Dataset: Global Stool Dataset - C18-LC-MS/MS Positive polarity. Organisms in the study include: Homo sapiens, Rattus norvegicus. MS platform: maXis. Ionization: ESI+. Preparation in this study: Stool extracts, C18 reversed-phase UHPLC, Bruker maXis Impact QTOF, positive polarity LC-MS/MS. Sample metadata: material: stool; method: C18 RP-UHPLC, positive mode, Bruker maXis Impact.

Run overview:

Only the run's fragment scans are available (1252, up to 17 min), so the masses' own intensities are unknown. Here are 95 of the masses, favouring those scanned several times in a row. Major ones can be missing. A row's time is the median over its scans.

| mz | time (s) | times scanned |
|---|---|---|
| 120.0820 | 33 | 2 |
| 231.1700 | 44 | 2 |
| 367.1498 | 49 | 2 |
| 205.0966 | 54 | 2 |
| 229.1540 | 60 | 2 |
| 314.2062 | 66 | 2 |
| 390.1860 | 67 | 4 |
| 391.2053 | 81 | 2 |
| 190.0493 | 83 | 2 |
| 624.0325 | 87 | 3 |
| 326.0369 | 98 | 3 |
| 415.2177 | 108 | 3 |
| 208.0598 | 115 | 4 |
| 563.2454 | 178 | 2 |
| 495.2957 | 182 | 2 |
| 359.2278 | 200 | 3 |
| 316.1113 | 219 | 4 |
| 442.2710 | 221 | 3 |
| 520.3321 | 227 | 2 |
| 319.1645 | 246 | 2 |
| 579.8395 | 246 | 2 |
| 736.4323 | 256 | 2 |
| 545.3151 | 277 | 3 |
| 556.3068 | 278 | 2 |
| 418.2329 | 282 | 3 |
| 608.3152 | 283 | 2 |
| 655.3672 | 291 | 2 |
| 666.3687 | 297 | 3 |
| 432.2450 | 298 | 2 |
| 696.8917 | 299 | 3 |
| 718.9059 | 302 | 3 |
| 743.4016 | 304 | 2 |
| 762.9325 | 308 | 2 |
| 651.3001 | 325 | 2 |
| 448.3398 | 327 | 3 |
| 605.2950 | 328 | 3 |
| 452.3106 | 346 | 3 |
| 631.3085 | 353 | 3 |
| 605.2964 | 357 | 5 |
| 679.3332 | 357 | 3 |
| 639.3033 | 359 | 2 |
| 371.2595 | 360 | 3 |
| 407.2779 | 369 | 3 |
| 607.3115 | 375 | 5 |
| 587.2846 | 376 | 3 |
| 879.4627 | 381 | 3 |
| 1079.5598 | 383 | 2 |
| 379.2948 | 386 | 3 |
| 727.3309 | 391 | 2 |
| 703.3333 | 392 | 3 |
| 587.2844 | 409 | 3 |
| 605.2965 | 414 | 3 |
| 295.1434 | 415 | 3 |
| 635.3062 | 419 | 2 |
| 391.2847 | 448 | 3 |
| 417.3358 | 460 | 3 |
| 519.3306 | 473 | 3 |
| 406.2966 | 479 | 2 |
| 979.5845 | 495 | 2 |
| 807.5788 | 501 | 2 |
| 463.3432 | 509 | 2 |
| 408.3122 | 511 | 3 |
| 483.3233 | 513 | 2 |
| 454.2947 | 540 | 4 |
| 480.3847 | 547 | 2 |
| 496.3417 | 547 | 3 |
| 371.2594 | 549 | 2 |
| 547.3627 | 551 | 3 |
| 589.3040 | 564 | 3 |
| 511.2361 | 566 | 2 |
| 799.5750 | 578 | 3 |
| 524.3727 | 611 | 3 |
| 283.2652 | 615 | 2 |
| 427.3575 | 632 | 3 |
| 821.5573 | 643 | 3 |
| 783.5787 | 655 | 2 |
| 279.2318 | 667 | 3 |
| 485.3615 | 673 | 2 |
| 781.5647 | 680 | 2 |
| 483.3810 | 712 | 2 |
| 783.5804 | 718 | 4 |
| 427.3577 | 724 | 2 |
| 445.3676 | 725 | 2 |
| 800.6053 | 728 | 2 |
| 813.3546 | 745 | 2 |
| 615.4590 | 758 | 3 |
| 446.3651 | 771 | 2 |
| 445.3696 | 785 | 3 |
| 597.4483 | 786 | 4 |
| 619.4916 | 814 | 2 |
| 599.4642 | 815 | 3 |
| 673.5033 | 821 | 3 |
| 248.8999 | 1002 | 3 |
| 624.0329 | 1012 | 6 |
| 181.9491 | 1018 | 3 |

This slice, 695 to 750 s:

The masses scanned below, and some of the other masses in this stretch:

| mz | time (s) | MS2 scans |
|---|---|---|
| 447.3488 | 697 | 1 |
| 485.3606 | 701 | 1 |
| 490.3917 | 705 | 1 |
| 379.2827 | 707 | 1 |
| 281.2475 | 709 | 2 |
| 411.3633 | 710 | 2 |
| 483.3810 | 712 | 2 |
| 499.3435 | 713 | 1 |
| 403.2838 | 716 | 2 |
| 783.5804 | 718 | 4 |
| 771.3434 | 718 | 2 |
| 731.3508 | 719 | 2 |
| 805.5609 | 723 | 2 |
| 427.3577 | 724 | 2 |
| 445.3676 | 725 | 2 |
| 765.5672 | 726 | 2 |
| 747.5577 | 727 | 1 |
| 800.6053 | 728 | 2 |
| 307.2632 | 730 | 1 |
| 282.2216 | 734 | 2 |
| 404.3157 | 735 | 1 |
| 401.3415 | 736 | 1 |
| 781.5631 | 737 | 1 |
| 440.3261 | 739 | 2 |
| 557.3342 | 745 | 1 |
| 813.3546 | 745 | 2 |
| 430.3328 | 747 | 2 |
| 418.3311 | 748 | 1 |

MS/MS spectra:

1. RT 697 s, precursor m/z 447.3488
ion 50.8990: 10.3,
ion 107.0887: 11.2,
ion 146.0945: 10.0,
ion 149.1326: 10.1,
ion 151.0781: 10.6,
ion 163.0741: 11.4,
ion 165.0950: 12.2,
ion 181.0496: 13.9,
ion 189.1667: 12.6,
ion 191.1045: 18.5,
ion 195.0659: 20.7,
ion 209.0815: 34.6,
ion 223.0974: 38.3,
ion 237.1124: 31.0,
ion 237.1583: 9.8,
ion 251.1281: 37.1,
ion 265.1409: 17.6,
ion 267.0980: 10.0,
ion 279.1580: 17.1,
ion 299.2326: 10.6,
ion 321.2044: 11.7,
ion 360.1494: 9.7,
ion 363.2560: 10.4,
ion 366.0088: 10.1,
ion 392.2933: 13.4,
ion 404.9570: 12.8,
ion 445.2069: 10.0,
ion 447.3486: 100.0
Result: Best ion formula, uncertain: C28H47O4+. Estimated probability 0.52.
Assigned peaks: m/z 149.1326 C11H17+ | m/z 163.0741 C10H11O2+ | m/z 181.0496 C9H9O4+ | m/z 191.1045 C12H15O2+ | m/z 195.0659 C10H11O4+ | m/z 209.0815 C11H13O4+ | m/z 223.0974 C12H15O4+ | m/z 237.1124 C13H17O4+ | m/z 251.1281 C14H19O4+ | m/z 265.1409 C15H21O4+ | m/z 279.1580 C16H23O4+ | m/z 321.2044 C19H29O4+ | m/z 363.2560 C22H35O4+ (C6H12 lost) | m/z 447.3486 C28H47O4+ (precursor)

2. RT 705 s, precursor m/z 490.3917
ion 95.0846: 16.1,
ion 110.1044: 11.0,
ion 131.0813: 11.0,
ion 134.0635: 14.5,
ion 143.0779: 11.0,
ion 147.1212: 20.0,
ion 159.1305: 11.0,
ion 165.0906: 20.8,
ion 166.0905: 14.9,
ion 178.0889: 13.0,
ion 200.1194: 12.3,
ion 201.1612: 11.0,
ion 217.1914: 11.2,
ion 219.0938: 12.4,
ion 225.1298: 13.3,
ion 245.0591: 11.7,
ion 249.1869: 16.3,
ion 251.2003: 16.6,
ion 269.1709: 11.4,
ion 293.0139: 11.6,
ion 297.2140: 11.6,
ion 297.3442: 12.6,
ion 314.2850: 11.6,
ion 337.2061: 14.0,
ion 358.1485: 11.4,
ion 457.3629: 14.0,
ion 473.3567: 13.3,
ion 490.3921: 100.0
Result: Best ion formula, uncertain: C30H52NO4+. Some main peaks are unassigned, so the spectrum may be mixed.

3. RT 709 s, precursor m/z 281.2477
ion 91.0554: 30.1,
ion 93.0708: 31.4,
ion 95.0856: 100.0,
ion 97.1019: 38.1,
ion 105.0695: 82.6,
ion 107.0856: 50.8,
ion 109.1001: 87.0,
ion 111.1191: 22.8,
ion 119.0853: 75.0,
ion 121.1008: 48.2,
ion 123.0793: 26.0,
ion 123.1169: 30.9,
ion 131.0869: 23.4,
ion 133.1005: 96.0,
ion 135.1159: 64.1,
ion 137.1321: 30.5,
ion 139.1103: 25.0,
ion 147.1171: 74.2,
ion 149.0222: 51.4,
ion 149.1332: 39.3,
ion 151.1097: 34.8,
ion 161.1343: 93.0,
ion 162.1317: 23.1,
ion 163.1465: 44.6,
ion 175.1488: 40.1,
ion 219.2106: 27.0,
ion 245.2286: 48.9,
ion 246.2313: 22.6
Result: Composition C18H33O2+; not identified further. Estimated probability 1.00.
Assigned peaks: m/z 91.0554 C7H7+ | m/z 93.0708 C7H9+ | m/z 95.0856 C7H11+ | m/z 97.1019 C7H13+ | m/z 105.0695 C8H9+ | m/z 107.0856 C8H11+ | m/z 109.1001 C8H13+ | m/z 119.0853 C9H11+ | m/z 121.1008 C9H13+ | m/z 123.0793 C8H11O+ | m/z 123.1169 C9H15+ | m/z 131.0869 C10H11+ | m/z 133.1005 C10H13+ | m/z 135.1159 C10H15+ | m/z 137.1321 C10H17+ | m/z 139.1103 C9H15O+ | m/z 147.1171 C11H15+ | m/z 149.1332 C11H17+ | m/z 151.1097 C10H15O+ | m/z 163.1465 C12H19+ | m/z 219.2106 C16H27+ (C2H6O2 lost) | m/z 245.2286 C18H29+ (2 H2O lost)

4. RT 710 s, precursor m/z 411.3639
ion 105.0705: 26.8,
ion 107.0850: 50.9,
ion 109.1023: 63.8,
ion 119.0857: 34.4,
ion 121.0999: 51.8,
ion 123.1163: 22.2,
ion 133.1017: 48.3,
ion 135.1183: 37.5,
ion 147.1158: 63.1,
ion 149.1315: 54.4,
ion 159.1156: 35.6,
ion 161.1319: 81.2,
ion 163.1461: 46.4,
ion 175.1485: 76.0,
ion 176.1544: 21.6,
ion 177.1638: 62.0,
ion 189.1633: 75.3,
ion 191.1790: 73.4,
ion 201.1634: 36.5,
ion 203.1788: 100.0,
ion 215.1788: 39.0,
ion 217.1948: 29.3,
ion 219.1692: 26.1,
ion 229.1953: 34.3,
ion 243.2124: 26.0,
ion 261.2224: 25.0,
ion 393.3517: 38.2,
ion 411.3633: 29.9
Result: Ion C29H47O+, likely [M+H]+ of C29H46O; structure open. Estimated probability 0.83.
Candidates for C29H46O [M+H]+, with the chance of each: CC1(C)CCC2CCC3(C)C(=CCC4C5(C)CCC(=O)C(C)(C)C5CCC43C)C2C1, p=0.29 | CC1CCC2(C)CCC3(C)C(=CCC4C5(C)CCC(=O)C(C)C5CCC43C)C2C1C, p=0.03 | none of these, p=0.68
Assigned peaks: m/z 105.0705 C8H9+ | m/z 107.0850 C8H11+ | m/z 109.1023 C8H13+ | m/z 119.0857 C9H11+ | m/z 121.0999 C9H13+ | m/z 123.1163 C9H15+ | m/z 133.1017 C10H13+ | m/z 135.1183 C10H15+ | m/z 147.1158 C11H15+ | m/z 149.1315 C11H17+ | m/z 159.1156 C12H15+ | m/z 161.1319 C12H17+ | m/z 163.1461 C12H19+ | m/z 175.1485 C13H19+ | m/z 177.1638 C13H21+ | m/z 189.1633 C14H21+ | m/z 191.1790 C14H23+ | m/z 201.1634 C15H21+ | m/z 203.1788 C15H23+ | m/z 215.1788 C16H23+ | m/z 217.1948 C16H25+ | m/z 229.1953 C17H25+ | m/z 243.2124 C18H27+ | m/z 261.2224 C18H29O+ | m/z 393.3517 C29H45+ (H2O lost) | m/z 411.3633 C29H47O+ (precursor)

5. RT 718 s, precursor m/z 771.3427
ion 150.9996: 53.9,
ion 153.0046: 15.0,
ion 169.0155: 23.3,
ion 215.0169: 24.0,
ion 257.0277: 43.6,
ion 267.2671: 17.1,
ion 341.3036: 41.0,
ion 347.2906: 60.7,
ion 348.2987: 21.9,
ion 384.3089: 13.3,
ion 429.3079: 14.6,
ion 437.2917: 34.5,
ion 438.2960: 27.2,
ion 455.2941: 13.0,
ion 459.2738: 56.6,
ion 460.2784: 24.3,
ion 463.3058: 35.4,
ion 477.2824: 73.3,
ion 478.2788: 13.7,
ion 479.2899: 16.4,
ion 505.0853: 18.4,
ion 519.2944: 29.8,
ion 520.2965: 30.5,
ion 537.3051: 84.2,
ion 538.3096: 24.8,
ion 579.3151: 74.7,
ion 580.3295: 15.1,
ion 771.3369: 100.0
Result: Best ion formula, uncertain: C35H56NaO17+. Estimated probability 0.69.
Assigned peaks: m/z 150.9996 C5H4NaO4+ | m/z 267.2671 C18H35O+ | m/z 341.3036 C21H41O3+ | m/z 429.3079 C29H42NaO+ | m/z 505.0853 C19H21O16+ | m/z 771.3369 C35H56NaO17+ (precursor)

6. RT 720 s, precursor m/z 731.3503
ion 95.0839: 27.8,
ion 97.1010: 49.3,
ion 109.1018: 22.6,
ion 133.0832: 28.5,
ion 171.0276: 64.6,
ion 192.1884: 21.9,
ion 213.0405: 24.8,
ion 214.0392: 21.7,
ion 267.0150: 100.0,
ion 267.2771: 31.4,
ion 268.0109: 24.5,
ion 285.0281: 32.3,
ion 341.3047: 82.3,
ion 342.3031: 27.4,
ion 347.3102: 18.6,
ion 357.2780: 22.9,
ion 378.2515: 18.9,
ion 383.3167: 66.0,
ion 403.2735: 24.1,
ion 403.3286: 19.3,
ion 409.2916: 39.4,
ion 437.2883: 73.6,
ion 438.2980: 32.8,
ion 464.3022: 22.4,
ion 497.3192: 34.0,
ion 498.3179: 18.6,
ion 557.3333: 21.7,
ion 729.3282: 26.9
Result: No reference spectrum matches. No formula scored well. Small ions: 109.1018 C8H13+, 97.1010 C7H13+.

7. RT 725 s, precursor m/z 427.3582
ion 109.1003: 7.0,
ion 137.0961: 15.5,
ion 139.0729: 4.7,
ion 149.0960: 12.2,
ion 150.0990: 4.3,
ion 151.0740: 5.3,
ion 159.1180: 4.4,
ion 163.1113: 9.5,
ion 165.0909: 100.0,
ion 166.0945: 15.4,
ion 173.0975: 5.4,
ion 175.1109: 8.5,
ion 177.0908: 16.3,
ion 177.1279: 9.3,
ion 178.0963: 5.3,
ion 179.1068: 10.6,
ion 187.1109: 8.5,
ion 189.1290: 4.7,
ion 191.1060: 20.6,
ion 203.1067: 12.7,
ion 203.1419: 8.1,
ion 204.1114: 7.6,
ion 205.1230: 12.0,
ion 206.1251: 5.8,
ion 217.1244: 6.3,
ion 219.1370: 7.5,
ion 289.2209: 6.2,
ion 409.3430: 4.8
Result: Composition C29H47O2+; not identified further. Estimated probability 0.94.
Candidates for C29H46O2 [M+H]+, with the chance of each: CC(C)=CCCC(C)=CCCC(C)CCCC1(C)CCc2c(C)c(O)c(C)c(C)c2O1, p=0.48 | none of these, p=0.52
Assigned peaks: m/z 109.1003 C8H13+ | m/z 137.0961 C9H13O+ | m/z 149.0960 C10H13O+ | m/z 151.0740 C9H11O2+ | m/z 159.1180 C12H15+ | m/z 163.1113 C11H15O+ | m/z 165.0909 C10H13O2+ | m/z 173.0975 C12H13O+ | m/z 175.1109 C12H15O+ | m/z 177.0908 C11H13O2+ | m/z 177.1279 C12H17O+ | m/z 179.1068 C11H15O2+ | m/z 187.1109 C13H15O+ | m/z 189.1290 C13H17O+ | m/z 191.1060 C12H15O2+ | m/z 203.1067 C13H15O2+ | m/z 203.1419 C14H19O+ | m/z 205.1230 C13H17O2+ | m/z 217.1244 C14H17O2+ | m/z 219.1370 C14H19O2+ | m/z 409.3430 C29H45O+ (H2O lost)

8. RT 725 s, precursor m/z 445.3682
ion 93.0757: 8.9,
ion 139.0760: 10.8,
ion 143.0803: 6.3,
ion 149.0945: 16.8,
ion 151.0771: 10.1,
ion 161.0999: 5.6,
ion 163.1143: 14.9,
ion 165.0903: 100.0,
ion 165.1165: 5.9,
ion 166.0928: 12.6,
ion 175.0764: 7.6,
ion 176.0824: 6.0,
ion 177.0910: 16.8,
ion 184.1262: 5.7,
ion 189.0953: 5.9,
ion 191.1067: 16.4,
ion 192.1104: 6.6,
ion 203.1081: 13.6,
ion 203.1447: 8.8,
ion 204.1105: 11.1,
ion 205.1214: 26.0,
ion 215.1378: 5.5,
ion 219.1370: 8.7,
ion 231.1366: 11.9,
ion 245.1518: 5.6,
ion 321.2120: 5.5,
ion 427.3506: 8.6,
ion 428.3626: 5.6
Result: Composition C29H49O3+; not identified further. Estimated probability 1.00. Class: Prenol lipids.
Assigned peaks: m/z 139.0760 C8H11O2+ | m/z 149.0945 C10H13O+ | m/z 165.0903 C10H13O2+ | m/z 175.0764 C11H11O2+ | m/z 177.0910 C11H13O2+ | m/z 191.1067 C12H15O2+ | m/z 203.1081 C13H15O2+ | m/z 203.1447 C14H19O+ | m/z 205.1214 C13H17O2+ | m/z 219.1370 C14H19O2+ | m/z 231.1366 C15H19O2+ | m/z 245.1518 C16H21O2+

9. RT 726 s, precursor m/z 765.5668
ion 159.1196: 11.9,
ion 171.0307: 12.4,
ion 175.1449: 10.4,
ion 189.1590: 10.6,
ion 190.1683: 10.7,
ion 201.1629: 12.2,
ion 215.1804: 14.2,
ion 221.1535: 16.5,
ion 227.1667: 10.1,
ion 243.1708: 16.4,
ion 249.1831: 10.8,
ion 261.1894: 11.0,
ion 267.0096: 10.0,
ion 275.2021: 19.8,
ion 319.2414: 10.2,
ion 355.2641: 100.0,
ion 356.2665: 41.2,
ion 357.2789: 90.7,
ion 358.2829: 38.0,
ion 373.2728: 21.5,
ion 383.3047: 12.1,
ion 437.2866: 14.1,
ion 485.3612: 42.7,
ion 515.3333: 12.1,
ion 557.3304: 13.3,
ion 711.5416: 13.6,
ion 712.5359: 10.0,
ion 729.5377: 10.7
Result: Best ion formula, uncertain: C48H77O7+. Estimated probability 0.89.
Candidates for C48H76O7 [M+H]+, with the chance of each: CC(CCC(=O)OC1CCC2(C)C(C1)CC(O)C1C2CCC2(C)C(C(C)CCC(=O)O)CCC12)C1CCC2C3C(=O)CC4CC(O)CCC4(C)C3CCC12C, p=0.13 | none of these, p=0.87
Assigned peaks: m/z 201.1629 C15H21+ | m/z 215.1804 C16H23+ | m/z 221.1535 C14H21O2+ | m/z 249.1831 C16H25O2+ | m/z 275.2021 C18H27O2+ | m/z 319.2414 C24H31+ | m/z 355.2641 C24H35O2+ | m/z 357.2789 C24H37O2+ | m/z 373.2728 C24H37O3+ | m/z 437.2866 C25H41O6+ | m/z 485.3612 C31H49O4+ | m/z 515.3333 C31H47O6+ | m/z 711.5416 C48H71O4+ (3 H2O lost) | m/z 729.5377 C48H73O5+ (2 H2O lost)

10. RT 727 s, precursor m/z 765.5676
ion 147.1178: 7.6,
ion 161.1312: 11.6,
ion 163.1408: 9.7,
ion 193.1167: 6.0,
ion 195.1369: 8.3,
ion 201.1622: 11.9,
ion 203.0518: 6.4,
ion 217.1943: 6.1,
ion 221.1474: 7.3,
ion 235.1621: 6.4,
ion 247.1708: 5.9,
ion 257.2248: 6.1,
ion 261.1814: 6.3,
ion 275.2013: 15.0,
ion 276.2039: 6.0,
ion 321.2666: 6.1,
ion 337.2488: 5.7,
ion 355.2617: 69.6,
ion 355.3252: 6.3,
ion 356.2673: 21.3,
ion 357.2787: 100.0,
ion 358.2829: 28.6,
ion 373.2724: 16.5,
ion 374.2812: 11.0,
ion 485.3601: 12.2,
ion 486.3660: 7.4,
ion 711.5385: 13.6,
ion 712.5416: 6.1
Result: Composition C48H77O7+; not identified further. Estimated probability 0.91.
Candidates, with the chance of each: CC(CCC(=O)O)C1CCC2C3C(O)CC4CC(OC(=O)CCC(C)C5CCC6C7C(O)CC8CC(O)CCC8(C)C7CC(O)C56C)CCC4(C)C3CCC12C as [M+H-H2O]+, p=0.14 | CC(CCC(=O)OC1CCC2(C)C(C1)CC(O)C1C2CCC2(C)C(C(C)CCC(=O)O)CCC12)C1CCC2C3C(O)CC4CC(=O)CCC4(C)C3CCC12C as [M+H]+ (in silico), p=0.08 | CC(CCC(=O)OC1CCC2(C)C(C1)CC(O)C1C2CC(O)C2(C)C(C(C)CCC(=O)O)CCC12)C1CCC2C3C(O)CC4CC(O)CCC4(C)C3CCC12C as [M+H-H2O]+, p=0.06 | none of these, p=0.72
Assigned peaks: m/z 147.1178 C11H15+ | m/z 161.1312 C12H17+ | m/z 195.1369 C12H19O2+ | m/z 201.1622 C15H21+ | m/z 217.1943 C16H25+ | m/z 247.1708 C16H23O2+ | m/z 257.2248 C19H29+ | m/z 261.1814 C17H25O2+ | m/z 275.2013 C18H27O2+ | m/z 321.2666 C17H37O5+ | m/z 337.2488 C24H33O+ | m/z 355.2617 C24H35O2+ | m/z 357.2787 C24H37O2+ | m/z 373.2724 C24H37O3+ | m/z 485.3601 C31H49O4+ | m/z 711.5385 C48H71O4+ (3 H2O lost)

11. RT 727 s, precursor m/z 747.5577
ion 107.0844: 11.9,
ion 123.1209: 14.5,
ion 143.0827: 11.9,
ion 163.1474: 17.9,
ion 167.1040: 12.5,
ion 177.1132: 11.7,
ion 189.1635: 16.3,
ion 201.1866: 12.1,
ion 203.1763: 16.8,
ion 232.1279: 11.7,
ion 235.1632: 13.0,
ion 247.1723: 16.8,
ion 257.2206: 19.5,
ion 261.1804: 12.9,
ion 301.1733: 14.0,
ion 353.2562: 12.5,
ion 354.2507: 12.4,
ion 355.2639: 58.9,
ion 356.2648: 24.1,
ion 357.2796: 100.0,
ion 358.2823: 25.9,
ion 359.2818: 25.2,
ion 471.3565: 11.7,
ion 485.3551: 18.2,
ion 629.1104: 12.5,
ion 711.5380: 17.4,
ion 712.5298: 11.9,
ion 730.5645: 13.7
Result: Best ion formula, uncertain: C48H75O6+. Another ion of the same compound would help confirm this. Some main peaks are unassigned, so the spectrum may be mixed.

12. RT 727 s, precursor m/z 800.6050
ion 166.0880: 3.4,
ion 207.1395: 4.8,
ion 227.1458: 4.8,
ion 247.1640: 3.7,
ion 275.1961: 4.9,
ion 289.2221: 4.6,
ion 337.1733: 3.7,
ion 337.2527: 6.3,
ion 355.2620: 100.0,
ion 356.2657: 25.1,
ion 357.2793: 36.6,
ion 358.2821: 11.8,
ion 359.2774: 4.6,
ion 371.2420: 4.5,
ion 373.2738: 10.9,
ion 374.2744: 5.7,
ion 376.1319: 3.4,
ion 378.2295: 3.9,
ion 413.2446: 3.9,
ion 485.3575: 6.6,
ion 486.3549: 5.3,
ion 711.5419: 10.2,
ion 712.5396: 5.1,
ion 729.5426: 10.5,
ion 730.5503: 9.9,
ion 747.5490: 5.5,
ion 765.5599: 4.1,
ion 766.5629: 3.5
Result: [M+NH4]+ of C48H78O8; a weak lead is CC(CCC(=O)OC1CCC2(C)C(C1)CC(O)C1C2CC(O)C2(C)C(C(C)CCC(=O)O)CCC12)C1CCC2C3C(O)CC4CC(O)CCC4(C)C3CCC12C or something close to it. Estimated probability 0.51. Class: Steroids and steroid derivatives.
Assigned peaks: m/z 207.1395 C13H19O2+ | m/z 337.2527 C24H33O+ | m/z 355.2620 C24H35O2+ | m/z 357.2793 C24H37O2+ | m/z 359.2774 C20H39O5+ | m/z 371.2420 C20H35O6+ | m/z 373.2738 C24H37O3+ | m/z 485.3575 C31H49O4+ | m/z 486.3549 C30H48NO4+ | m/z 729.5426 C48H73O5+ | m/z 747.5490 C48H75O6+ (2 H2O + NH3 lost) | m/z 765.5599 C48H77O7+ (H2O + NH3 lost)

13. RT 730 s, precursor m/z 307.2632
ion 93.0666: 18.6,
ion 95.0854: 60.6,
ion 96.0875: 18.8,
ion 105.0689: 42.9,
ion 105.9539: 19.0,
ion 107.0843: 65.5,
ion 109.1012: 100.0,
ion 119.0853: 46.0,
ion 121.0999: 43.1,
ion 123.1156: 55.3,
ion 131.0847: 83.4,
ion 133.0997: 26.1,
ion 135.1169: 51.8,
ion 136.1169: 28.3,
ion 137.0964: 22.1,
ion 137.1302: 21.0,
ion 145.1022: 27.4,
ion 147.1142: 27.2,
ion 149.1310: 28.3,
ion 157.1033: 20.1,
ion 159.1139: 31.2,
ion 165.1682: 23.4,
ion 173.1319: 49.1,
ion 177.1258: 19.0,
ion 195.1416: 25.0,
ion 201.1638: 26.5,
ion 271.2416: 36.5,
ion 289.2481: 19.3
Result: Composition C20H35O2+; not identified further. This scan alone may not settle the call. Estimated probability 0.96.
Assigned peaks: m/z 95.0854 C7H11+ | m/z 105.0689 C8H9+ | m/z 107.0843 C8H11+ | m/z 109.1012 C8H13+ | m/z 119.0853 C9H11+ | m/z 121.0999 C9H13+ | m/z 123.1156 C9H15+ | m/z 131.0847 C10H11+ | m/z 133.0997 C10H13+ | m/z 135.1169 C10H15+ | m/z 137.0964 C9H13O+ | m/z 145.1022 C11H13+ | m/z 149.1310 C11H17+ | m/z 177.1258 C12H17O+ | m/z 271.2416 C20H31+ (2 H2O lost)

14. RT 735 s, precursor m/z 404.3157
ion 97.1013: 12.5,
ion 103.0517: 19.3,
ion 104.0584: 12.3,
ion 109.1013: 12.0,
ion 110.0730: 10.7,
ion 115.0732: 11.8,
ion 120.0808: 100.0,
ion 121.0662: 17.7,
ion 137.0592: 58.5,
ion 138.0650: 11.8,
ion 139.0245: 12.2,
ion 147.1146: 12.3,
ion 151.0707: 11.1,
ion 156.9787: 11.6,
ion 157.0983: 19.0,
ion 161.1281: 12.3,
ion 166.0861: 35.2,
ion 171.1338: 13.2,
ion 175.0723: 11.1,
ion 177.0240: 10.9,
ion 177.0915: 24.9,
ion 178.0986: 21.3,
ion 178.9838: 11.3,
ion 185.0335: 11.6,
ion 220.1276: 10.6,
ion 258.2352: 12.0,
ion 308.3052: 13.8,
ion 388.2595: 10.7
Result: Best ion formula, uncertain: C25H42NO3+. Estimated probability 0.54.
Candidates for C25H41NO3 [M+H]+, with the chance of each: Phe-C16:0, CCCCCCCCCCCCCCCC(=O)NC(Cc1ccccc1)C(=O)O, p=0.47 | none of these, p=0.53
Assigned peaks: m/z 97.1013 C7H13+ | m/z 109.1013 C8H13+ | m/z 120.0808 C8H10N+ | m/z 121.0662 C8H9O+ | m/z 137.0592 C8H9O2+ | m/z 166.0861 C9H12NO2+ | m/z 177.0915 C11H13O2+

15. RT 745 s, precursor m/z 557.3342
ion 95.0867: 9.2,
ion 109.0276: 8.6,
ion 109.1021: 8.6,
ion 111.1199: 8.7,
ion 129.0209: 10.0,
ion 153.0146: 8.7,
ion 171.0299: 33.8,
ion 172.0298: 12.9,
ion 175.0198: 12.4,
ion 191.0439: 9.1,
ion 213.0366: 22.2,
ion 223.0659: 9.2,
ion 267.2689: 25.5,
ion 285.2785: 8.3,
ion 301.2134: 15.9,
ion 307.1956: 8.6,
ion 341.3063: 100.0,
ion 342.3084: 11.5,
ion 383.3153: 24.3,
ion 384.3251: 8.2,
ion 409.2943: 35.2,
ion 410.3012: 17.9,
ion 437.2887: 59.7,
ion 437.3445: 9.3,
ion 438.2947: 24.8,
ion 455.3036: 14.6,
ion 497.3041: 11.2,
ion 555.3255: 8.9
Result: Ion C29H49O10+, likely [M+H]+ of C29H48O10; structure open. Estimated probability 0.81.
Candidates for C29H50O11 [M+H-H2O]+, with the chance of each: CCCCCCCCCCCCCCCCCC(=O)OCC(O)COC(=O)C(OC(C)=O)C(OC(C)=O)C(=O)O, p=0.08 | CCCCCCCCCCCCCCCCCC(=O)OCC(CO)OC(=O)C(OC(C)=O)C(OC(C)=O)C(=O)O, p=0.04 | none of these, p=0.88
Assigned peaks: m/z 95.0867 C7H11+ | m/z 109.0276 C6H5O2+ | m/z 109.1021 C8H13+ | m/z 171.0299 C7H7O5+ | m/z 213.0366 C9H9O6+ | m/z 267.2689 C18H35O+ | m/z 285.2785 C18H37O2+ | m/z 301.2134 C20H29O2+ | m/z 341.3063 C21H41O3+ | m/z 383.3153 C23H43O4+ | m/z 409.2943 C24H41O5+ | m/z 437.2887 C25H41O6+ | m/z 455.3036 C25H43O7+ | m/z 497.3041 C27H45O8+ (C2H4O2 lost)

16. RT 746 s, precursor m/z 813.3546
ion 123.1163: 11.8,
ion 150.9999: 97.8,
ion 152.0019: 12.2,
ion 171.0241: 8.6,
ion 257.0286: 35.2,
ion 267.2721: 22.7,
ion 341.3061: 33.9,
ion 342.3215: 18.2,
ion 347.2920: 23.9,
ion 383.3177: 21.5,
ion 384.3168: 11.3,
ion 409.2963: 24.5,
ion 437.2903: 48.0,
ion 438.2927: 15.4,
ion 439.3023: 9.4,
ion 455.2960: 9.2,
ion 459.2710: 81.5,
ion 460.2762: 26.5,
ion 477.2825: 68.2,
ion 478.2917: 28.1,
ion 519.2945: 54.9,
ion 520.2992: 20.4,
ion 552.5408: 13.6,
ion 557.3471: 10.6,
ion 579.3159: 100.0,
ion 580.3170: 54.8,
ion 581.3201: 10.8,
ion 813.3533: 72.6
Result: [M+Na]+ of C37H58O18; a weak lead is CCCCCCCCCCCCCCCCCC(=O)OCC(COC(=O)C(OC(C)=O)C(OC(C)=O)C(=O)O)OC(=O)C(OC(C)=O)C(OC(C)=O)C(=O)O or something close to it. Estimated probability 0.55.
Assigned peaks: m/z 123.1163 C9H15+ | m/z 150.9999 C5H4NaO4+ | m/z 341.3061 C21H41O3+ | m/z 383.3177 C23H43O4+ | m/z 813.3533 C37H58NaO18+ (precursor)

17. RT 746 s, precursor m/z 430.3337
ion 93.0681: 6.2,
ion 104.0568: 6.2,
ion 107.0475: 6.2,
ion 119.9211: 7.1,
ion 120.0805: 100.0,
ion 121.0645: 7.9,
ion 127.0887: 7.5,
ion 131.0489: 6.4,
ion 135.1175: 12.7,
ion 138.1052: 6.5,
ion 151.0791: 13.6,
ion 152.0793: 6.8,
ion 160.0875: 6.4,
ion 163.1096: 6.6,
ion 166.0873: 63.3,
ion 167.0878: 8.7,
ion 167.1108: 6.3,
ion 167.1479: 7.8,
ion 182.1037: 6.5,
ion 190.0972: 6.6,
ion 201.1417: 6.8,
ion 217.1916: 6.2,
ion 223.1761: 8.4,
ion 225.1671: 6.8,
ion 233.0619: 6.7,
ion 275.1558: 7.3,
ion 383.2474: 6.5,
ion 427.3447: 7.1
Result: Composition C27H44NO3+; not identified further. Estimated probability 0.97.
Assigned peaks: m/z 93.0681 C7H9+ | m/z 107.0475 C7H7O+ | m/z 120.0805 C8H10N+ | m/z 121.0645 C8H9O+ | m/z 131.0489 C9H7O+ | m/z 135.1175 C10H15+ | m/z 163.1096 C11H15O+ | m/z 166.0873 C9H12NO2+

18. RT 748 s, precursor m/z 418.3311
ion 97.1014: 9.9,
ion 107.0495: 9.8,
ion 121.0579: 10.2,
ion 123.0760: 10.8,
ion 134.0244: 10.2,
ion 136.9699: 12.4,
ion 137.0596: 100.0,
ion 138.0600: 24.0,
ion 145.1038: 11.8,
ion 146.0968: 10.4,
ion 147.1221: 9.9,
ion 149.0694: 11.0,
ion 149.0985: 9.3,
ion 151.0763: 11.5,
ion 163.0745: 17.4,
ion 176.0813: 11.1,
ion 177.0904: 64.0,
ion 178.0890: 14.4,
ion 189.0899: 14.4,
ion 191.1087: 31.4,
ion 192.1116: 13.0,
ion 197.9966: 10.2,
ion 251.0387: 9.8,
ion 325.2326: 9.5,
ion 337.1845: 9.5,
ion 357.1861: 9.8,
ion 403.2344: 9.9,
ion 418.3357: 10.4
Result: Best ion formula, uncertain: C26H44NO3+. Estimated probability 0.52.
Candidates for C26H43NO3 [M+H]+, with the chance of each: N-[(4-hydroxy-3-methoxyphenyl)methyl]octadec-7-enamide, CCCCCCCCCCC=CCCCCCC(=O)NCc1ccc(O)c(OC)c1, p=0.05 | N-[(4-hydroxy-3-methoxyphenyl)methyl]octadec-10-enamide, CCCCCCCC=CCCCCCCCCC(=O)NCc1ccc(O)c(OC)c1, p=0.05 | N-[(4-hydroxy-3-methoxyphenyl)methyl]octadec-12-enamide, CCCCCC=CCCCCCCCCCCC(=O)NCc1ccc(O)c(OC)c1, p=0.04 | none of these, p=0.86
Assigned peaks: m/z 97.1014 C7H13+ | m/z 107.0495 C7H7O+ | m/z 134.0244 C7H4NO2+ | m/z 137.0596 C8H9O2+ | m/z 146.0968 C10H12N+ | m/z 151.0763 C9H11O2+ | m/z 163.0745 C10H11O2+ | m/z 177.0904 C11H13O2+ | m/z 189.0899 C12H13O2+ | m/z 418.3357 C26H44NO3+ (precursor)

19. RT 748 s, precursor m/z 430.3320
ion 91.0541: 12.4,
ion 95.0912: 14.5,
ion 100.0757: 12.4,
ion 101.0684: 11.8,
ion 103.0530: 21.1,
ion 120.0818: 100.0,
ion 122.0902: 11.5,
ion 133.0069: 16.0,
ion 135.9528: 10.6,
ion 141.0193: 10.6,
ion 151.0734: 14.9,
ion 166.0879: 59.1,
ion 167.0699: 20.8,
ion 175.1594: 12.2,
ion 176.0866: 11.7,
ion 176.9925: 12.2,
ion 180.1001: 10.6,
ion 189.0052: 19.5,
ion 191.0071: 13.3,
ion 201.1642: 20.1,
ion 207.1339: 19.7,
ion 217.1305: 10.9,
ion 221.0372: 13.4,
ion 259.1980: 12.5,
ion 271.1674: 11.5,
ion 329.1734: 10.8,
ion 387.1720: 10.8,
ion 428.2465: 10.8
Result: Best ion formula, uncertain: C27H44NO3+. Estimated probability 0.88.
Assigned peaks: m/z 91.0541 C7H7+ | m/z 100.0757 C5H10NO+ | m/z 103.0530 C8H7+ | m/z 120.0818 C8H10N+ | m/z 151.0734 C9H11O2+ | m/z 166.0879 C9H12NO2+ | m/z 167.0699 C9H11O3+ | m/z 180.1001 C10H14NO2+ | m/z 201.1642 C15H21+ | m/z 271.1674 C18H23O2+

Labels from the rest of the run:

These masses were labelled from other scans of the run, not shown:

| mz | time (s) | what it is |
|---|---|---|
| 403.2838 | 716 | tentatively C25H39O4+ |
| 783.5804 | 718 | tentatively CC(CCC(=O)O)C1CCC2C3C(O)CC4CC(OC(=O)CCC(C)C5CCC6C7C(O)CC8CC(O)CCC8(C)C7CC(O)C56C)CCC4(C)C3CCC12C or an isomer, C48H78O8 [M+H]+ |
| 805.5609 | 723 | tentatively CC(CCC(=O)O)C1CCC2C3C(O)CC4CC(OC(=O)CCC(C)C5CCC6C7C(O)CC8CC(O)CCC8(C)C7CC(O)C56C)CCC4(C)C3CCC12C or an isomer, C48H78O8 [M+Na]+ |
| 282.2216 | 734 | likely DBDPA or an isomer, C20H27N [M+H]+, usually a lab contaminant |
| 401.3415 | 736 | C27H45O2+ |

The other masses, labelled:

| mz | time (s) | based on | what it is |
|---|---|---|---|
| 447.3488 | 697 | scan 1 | tentatively C28H47O4+ |
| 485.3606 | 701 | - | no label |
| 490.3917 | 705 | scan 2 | tentatively C30H52NO4+ (the spectrum may be mixed) |
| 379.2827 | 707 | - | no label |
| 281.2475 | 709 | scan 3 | C18H33O2+ |
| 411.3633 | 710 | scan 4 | probably C29H46O [M+H]+ |
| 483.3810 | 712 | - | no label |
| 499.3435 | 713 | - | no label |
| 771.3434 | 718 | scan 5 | tentatively C35H56NaO17+ |
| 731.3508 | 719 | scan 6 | no label |
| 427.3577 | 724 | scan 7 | C29H47O2+ |
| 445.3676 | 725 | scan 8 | C29H49O3+ |
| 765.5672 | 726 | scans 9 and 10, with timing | probably [M+H-H2O]+ of the molecule that gives 800.6053 (C48H78O8) |
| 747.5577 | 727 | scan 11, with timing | probably [M+H-2H2O]+ of the molecule that gives 800.6053 (C48H78O8) |
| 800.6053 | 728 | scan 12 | tentatively CC(CCC(=O)OC1CCC2(C)C(C1)CC(O)C1C2CC(O)C2(C)C(C(C)CCC(=O)O)CCC12)C1CCC2C3C(O)CC4CC(O)CCC4(C)C3CCC12C or an isomer, C48H78O8 [M+NH4]+ |
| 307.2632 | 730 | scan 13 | probably C20H35O2+ |
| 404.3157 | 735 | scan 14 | tentatively C25H42NO3+ |
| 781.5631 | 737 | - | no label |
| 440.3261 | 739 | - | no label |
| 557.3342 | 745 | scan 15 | probably C29H48O10 [M+H]+ |
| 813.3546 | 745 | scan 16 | tentatively CCCCCCCCCCCCCCCCCC(=O)OCC(COC(=O)C(OC(C)=O)C(OC(C)=O)C(=O)O)OC(=O)C(OC(C)=O)C(OC(C)=O)C(=O)O or an isomer, C37H58O18 [M+Na]+ |
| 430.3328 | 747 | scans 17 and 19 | C27H44NO3+ |
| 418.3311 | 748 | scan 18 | tentatively C26H44NO3+ |

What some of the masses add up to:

- At 728 s, 3 masses probably come from one molecule, tentatively CC(CCC(=O)OC1CCC2(C)C(C1)CC(O)C1C2CC(O)C2(C)C(C(C)CCC(=O)O)CCC12)C1CCC2C3C(O)CC4CC(O)CCC4(C)C3CCC12C or an isomer (C48H78O8): 800.6053 [M+NH4]+, 765.5672 [M+H-H2O]+ and 747.5577 [M+H-2H2O]+.